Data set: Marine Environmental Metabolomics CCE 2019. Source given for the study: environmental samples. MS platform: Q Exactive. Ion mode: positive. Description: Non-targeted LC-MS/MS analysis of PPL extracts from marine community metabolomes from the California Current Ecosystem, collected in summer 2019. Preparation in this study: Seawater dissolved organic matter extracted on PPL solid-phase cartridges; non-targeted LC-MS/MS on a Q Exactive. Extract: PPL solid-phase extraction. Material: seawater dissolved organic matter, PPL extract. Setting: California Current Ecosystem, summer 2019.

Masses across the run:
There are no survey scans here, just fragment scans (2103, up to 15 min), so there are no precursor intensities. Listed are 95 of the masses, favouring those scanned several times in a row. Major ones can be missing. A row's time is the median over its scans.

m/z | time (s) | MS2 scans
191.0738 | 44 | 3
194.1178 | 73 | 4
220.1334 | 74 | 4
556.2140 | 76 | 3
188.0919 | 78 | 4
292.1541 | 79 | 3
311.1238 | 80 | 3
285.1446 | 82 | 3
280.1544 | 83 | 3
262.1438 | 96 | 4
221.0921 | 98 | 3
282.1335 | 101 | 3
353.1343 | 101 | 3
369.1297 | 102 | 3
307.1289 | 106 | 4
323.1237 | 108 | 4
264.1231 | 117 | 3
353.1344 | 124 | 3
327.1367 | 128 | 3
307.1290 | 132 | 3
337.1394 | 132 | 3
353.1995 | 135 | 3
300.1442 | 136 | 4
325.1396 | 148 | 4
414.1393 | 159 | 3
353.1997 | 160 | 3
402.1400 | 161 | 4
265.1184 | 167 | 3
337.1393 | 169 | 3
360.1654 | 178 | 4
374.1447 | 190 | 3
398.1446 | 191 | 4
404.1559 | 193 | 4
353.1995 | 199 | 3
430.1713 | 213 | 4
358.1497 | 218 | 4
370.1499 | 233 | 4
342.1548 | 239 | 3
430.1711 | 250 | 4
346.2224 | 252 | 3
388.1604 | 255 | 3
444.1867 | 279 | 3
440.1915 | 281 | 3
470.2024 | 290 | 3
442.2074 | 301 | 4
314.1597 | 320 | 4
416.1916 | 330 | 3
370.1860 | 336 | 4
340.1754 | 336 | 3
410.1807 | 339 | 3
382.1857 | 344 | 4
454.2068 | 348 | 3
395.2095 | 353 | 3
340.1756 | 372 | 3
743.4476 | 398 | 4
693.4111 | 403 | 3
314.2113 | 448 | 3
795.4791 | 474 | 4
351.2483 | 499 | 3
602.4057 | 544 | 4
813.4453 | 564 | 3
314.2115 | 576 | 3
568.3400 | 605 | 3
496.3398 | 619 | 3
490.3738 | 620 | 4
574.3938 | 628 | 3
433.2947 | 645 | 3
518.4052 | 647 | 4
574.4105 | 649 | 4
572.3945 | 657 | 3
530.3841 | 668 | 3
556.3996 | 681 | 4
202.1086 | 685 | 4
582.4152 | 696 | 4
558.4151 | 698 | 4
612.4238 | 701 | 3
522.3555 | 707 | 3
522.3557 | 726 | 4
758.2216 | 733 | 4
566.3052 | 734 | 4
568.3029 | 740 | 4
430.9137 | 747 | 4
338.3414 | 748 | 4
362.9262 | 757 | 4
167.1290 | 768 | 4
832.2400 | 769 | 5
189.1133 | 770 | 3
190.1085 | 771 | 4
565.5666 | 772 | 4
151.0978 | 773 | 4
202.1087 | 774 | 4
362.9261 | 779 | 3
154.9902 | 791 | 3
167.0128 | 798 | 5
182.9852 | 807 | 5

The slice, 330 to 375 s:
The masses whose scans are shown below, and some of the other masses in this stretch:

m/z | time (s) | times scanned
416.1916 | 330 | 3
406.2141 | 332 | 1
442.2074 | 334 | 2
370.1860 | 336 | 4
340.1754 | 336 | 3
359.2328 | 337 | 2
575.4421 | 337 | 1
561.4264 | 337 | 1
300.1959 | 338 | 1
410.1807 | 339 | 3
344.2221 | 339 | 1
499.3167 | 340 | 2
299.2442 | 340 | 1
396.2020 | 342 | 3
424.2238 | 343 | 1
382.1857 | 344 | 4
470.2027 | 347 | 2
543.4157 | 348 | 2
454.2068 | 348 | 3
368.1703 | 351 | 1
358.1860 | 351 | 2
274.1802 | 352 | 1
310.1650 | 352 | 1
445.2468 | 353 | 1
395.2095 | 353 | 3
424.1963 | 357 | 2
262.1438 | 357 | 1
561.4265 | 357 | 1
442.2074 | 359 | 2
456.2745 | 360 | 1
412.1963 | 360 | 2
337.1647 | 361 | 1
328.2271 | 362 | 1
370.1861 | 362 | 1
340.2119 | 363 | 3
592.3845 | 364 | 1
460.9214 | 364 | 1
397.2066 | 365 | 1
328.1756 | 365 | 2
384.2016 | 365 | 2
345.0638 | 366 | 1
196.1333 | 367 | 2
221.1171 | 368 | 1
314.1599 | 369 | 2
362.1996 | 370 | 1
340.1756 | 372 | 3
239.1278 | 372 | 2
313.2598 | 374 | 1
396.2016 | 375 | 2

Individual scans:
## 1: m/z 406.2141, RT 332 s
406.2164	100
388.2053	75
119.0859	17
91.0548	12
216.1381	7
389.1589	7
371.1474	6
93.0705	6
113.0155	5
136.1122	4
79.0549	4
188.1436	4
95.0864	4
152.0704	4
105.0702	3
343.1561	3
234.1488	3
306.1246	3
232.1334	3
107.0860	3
Mass differences fit H2O to 388.2053. Fragment formulas: 388.2053 C23H31ClNO2+, 119.0859 C9H11+, 91.0548 C7H7+. Likely formula C23H32ClNO3 ([M+H]+, ion C23H33ClNO3+). Estimated probability 0.90.
Possible structures for C23H32ClNO3 [M+H]+ (probability):
halichlorine, CC1C=CC(O)C=C(Cl)CCOC(=O)C2=CCC3CCCC4(CCCC14)N3C2, p=0.19
not listed, p=0.81

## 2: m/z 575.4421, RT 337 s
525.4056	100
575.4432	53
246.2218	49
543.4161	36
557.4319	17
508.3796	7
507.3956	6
Fragments: 557.4319 C34H57N2O4+, 543.4161 C33H55N2O4+, 525.4056 C33H53N2O3+, 508.3796 C33H50NO3+, 507.3956 C33H51N2O2+, 246.2218 C17H28N+. The ion is C34H59N2O5+. Estimated probability 0.95.

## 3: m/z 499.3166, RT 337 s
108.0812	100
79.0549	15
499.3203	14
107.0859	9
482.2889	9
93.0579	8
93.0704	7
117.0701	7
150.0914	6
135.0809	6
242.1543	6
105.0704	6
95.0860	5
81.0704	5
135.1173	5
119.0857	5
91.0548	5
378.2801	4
The ion is C29H43N2O5+. Estimated probability 0.97.

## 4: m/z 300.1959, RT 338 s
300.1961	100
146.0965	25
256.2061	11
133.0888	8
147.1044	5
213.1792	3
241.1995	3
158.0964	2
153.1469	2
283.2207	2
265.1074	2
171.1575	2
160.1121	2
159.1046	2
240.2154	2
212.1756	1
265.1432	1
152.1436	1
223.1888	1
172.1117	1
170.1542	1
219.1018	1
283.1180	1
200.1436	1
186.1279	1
Peaks explained: 256.2061 C18H26N+, 160.1121 C11H14N+, 158.0964 C11H12N+, 146.0965 C10H12N+. The ion is C19H26NO2+. Estimated probability 0.97.

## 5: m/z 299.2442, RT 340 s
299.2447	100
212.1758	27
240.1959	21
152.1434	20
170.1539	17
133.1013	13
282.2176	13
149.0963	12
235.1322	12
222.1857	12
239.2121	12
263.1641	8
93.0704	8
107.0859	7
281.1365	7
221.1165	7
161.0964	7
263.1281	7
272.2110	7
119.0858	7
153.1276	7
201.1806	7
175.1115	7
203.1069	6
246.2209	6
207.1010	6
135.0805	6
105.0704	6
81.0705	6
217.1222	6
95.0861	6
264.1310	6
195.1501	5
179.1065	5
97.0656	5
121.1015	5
Formula only (level 4): C15H30N4O2, [M+H]+.

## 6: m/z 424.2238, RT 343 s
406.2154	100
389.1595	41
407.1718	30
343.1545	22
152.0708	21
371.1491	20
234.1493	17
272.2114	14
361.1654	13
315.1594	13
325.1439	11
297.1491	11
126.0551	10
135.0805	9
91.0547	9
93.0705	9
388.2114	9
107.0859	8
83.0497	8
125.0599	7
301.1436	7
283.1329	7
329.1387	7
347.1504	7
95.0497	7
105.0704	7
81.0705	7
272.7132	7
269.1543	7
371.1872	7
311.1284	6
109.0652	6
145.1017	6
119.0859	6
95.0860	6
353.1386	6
Mass differences fit H2O to 406.2154. By mass alone: 152.0708 C8H10NO2+, 126.0551 C6H8NO2+, 107.0859 C8H11+, 93.0705 C7H9+, 91.0547 C7H7+. No confident formula. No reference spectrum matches.

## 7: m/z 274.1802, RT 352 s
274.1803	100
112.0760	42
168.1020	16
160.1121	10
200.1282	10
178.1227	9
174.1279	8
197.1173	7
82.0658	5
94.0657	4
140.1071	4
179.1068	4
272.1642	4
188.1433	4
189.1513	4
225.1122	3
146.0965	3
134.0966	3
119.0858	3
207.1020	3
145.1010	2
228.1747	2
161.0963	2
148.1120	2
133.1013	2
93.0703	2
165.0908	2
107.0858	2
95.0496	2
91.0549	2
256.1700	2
Assigned ions: 168.1020 C9H14NO2+, 112.0760 C6H10NO+. The ion is C17H24NO2+. Estimated probability 1.00.

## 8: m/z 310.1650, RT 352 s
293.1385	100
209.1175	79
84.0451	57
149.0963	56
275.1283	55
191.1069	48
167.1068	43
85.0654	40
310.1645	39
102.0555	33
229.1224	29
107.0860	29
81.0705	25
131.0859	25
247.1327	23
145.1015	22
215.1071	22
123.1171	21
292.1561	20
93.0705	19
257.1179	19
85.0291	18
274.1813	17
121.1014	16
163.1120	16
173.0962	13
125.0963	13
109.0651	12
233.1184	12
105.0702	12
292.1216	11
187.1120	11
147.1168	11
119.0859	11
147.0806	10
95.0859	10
Peaks explained: 293.1385 C16H21O5+, 275.1283 C16H19O4+, 209.1175 C12H17O3+, 191.1069 C12H15O2+, 149.0963 C10H13O+, 84.0451 C4H6NO+. The ion is C16H24NO5+. Estimated probability 1.00.

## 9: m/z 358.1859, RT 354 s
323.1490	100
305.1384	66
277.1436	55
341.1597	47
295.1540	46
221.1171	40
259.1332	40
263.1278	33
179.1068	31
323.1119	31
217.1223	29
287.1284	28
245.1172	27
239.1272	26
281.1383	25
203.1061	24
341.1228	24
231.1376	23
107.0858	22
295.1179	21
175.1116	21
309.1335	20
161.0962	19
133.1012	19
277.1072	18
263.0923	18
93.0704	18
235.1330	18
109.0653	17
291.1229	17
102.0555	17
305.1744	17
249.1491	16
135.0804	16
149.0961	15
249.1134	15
Mass differences fit NH3 to 341.1597, H2O + NH3 to 323.1490. Fragment formulas: 341.1597 C17H25O7+, 277.1436 C16H21O4+. Likely formula C17H24O7 ([M+NH4]+, ion C17H28NO7+). Estimated probability 0.95.
Possible structures for C17H24O7 [M+NH4]+ (probability):
COC(=O)CC1C(=O)OC2OC3(C)CCC4C(C)CCC1C24OO3, p=0.14
not listed, p=0.86

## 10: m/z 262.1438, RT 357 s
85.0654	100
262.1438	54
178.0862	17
Fragments: 178.0862 C10H12NO2+, 85.0654 C5H9O+. The ion is C15H20NO3+. Estimated probability 0.99.

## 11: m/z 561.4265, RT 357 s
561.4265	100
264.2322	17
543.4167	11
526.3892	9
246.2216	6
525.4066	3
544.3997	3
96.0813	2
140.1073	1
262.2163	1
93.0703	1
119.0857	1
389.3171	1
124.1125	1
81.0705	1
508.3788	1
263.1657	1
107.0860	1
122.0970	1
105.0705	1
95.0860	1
Fragment formulas: 543.4167 C33H55N2O4+, 264.2322 C17H30NO+, 246.2216 C17H28N+. The ion is C33H57N2O5+. Estimated probability 1.00.

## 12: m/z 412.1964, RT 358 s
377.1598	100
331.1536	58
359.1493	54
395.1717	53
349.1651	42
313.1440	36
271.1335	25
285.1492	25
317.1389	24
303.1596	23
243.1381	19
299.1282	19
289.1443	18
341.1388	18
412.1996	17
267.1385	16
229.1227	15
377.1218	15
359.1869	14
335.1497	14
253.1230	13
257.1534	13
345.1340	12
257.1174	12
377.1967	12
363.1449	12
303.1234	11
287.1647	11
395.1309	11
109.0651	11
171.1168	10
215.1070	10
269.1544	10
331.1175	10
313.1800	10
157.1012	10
Assigned ions: 395.1717 C20H27O8+, 377.1598 C20H25O7+, 359.1493 C20H23O6+. Likely formula C20H26O8 ([M+NH4]+, ion C20H30NO8+). Estimated probability 0.98.

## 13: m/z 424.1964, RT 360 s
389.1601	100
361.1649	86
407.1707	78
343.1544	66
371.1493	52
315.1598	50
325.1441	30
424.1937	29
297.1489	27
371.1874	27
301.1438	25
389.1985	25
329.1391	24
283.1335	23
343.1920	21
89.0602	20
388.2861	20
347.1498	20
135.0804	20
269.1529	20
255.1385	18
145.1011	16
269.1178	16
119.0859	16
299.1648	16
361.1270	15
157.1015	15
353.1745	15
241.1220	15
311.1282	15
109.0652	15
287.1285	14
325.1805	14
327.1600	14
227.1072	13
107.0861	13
Likely formula C21H26O8 ([M+NH4]+, ion C21H30NO8+). Estimated probability 0.92.

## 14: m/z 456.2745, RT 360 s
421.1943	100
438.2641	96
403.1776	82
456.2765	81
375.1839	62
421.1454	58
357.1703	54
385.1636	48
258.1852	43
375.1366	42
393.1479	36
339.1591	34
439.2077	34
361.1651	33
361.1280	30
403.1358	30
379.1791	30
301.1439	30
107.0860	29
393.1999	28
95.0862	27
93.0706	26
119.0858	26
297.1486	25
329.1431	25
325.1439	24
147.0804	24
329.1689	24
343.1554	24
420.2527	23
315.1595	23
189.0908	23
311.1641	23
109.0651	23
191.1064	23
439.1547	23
Assigned ions: 438.2641 C27H36NO4+, 357.1703 C21H25O5+, 301.1439 C18H21O4+. The ion is C27H38NO5+.

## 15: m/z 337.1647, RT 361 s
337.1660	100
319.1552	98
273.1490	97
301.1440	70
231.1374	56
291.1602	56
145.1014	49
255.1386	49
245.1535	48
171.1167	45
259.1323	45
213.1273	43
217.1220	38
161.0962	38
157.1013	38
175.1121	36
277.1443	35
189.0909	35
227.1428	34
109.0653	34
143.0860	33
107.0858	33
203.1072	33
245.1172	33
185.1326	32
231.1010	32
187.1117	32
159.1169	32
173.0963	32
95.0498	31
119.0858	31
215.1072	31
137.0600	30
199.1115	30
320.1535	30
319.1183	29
Assigned product ions: 319.1552 C18H23O5+, 301.1440 C18H21O4+, 291.1602 C17H23O4+, 273.1490 C17H21O3+, 255.1386 C17H19O2+, 171.1167 C13H15+. Likely formula C18H24O6 ([M+H]+, ion C18H25O6+). Estimated probability 0.94.

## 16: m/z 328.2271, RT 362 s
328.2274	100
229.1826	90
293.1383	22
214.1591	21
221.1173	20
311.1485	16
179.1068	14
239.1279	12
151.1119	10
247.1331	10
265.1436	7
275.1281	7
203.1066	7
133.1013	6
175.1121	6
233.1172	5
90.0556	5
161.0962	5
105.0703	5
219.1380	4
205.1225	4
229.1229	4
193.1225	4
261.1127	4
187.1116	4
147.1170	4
Peaks explained: 214.1591 C15H20N+, 203.1066 C13H15O2+, 179.1068 C11H15O2+, 151.1119 C10H15O+. Best ion formula, uncertain: C21H30NO2+. Estimated probability 0.84.

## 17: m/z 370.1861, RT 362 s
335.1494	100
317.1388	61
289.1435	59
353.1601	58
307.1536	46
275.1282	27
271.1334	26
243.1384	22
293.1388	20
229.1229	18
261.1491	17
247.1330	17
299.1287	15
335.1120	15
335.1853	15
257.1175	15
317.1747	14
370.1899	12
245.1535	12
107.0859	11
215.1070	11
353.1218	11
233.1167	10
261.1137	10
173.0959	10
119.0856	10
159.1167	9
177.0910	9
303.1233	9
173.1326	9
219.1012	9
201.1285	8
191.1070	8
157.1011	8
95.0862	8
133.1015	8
Fragments: 353.1601 C18H25O7+, 335.1494 C18H23O6+, 317.1388 C18H21O5+, 275.1282 C16H19O4+. Likely formula C18H24O7 ([M+NH4]+, ion C18H28NO7+). Estimated probability 0.98.

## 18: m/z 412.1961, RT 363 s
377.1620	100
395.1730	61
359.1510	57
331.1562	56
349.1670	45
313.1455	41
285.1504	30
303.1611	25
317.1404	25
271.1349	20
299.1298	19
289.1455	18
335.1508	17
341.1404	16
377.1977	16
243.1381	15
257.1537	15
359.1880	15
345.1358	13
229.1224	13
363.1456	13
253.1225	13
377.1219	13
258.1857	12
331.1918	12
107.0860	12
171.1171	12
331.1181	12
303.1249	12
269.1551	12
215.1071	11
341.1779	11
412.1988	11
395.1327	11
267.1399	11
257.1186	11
Assigned ions: 377.1620 C20H25O7+, 359.1510 C20H23O6+, 349.1670 C19H25O6+, 331.1562 C19H23O5+. Likely formula C20H26O8 ([M+NH4]+, ion C20H30NO8+). Estimated probability 0.98.

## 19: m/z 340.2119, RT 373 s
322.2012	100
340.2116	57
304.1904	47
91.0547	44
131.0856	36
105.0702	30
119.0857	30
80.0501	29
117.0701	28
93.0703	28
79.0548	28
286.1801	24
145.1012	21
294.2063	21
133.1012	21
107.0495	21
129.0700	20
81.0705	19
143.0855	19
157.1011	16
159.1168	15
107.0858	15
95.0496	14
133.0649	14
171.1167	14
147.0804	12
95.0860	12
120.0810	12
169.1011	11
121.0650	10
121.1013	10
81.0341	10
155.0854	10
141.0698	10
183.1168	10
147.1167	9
The ion is C18H30NO5+. Estimated probability 1.00.

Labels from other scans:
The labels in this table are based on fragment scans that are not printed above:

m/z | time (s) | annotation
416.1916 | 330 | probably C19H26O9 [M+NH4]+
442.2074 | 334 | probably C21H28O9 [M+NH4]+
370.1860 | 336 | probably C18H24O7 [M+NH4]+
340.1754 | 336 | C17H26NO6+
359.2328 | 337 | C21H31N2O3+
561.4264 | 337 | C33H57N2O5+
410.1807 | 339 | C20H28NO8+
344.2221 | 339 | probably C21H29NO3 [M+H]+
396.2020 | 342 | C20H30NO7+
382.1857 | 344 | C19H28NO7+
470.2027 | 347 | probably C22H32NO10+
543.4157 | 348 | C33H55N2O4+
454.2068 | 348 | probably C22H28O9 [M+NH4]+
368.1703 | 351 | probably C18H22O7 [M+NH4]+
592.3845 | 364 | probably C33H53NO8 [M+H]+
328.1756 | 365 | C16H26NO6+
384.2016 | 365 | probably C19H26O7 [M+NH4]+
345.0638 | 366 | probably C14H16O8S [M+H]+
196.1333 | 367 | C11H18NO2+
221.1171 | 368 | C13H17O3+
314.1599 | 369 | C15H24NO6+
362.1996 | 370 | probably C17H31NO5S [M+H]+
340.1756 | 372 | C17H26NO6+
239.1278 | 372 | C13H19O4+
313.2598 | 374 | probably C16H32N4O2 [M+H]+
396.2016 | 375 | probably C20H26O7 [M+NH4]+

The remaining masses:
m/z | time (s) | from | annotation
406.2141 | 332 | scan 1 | probably C23H32ClNO3 [M+H]+
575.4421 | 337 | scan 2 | C34H59N2O5+
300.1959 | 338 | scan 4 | C19H26NO2+
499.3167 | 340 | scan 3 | C29H43N2O5+
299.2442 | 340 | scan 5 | probably C15H30N4O2 [M+H]+
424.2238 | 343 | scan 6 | no label
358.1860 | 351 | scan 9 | probably C17H24O7 [M+NH4]+
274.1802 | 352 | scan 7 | C17H24NO2+
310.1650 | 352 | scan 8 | C16H24NO5+
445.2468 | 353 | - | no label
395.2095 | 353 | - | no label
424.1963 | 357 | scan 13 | probably C21H26O8 [M+NH4]+
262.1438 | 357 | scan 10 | C15H20NO3+
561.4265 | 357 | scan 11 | C33H57N2O5+
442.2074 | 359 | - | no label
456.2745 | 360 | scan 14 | probably C27H38NO5+
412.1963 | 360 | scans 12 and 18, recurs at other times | probably C20H26O8 [M+NH4]+ (perhaps background, or a peak's tail)
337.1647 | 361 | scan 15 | probably C18H24O6 [M+H]+
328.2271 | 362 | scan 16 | tentatively C21H30NO2+
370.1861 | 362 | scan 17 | probably C18H24O7 [M+NH4]+
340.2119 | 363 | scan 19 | C18H30NO5+
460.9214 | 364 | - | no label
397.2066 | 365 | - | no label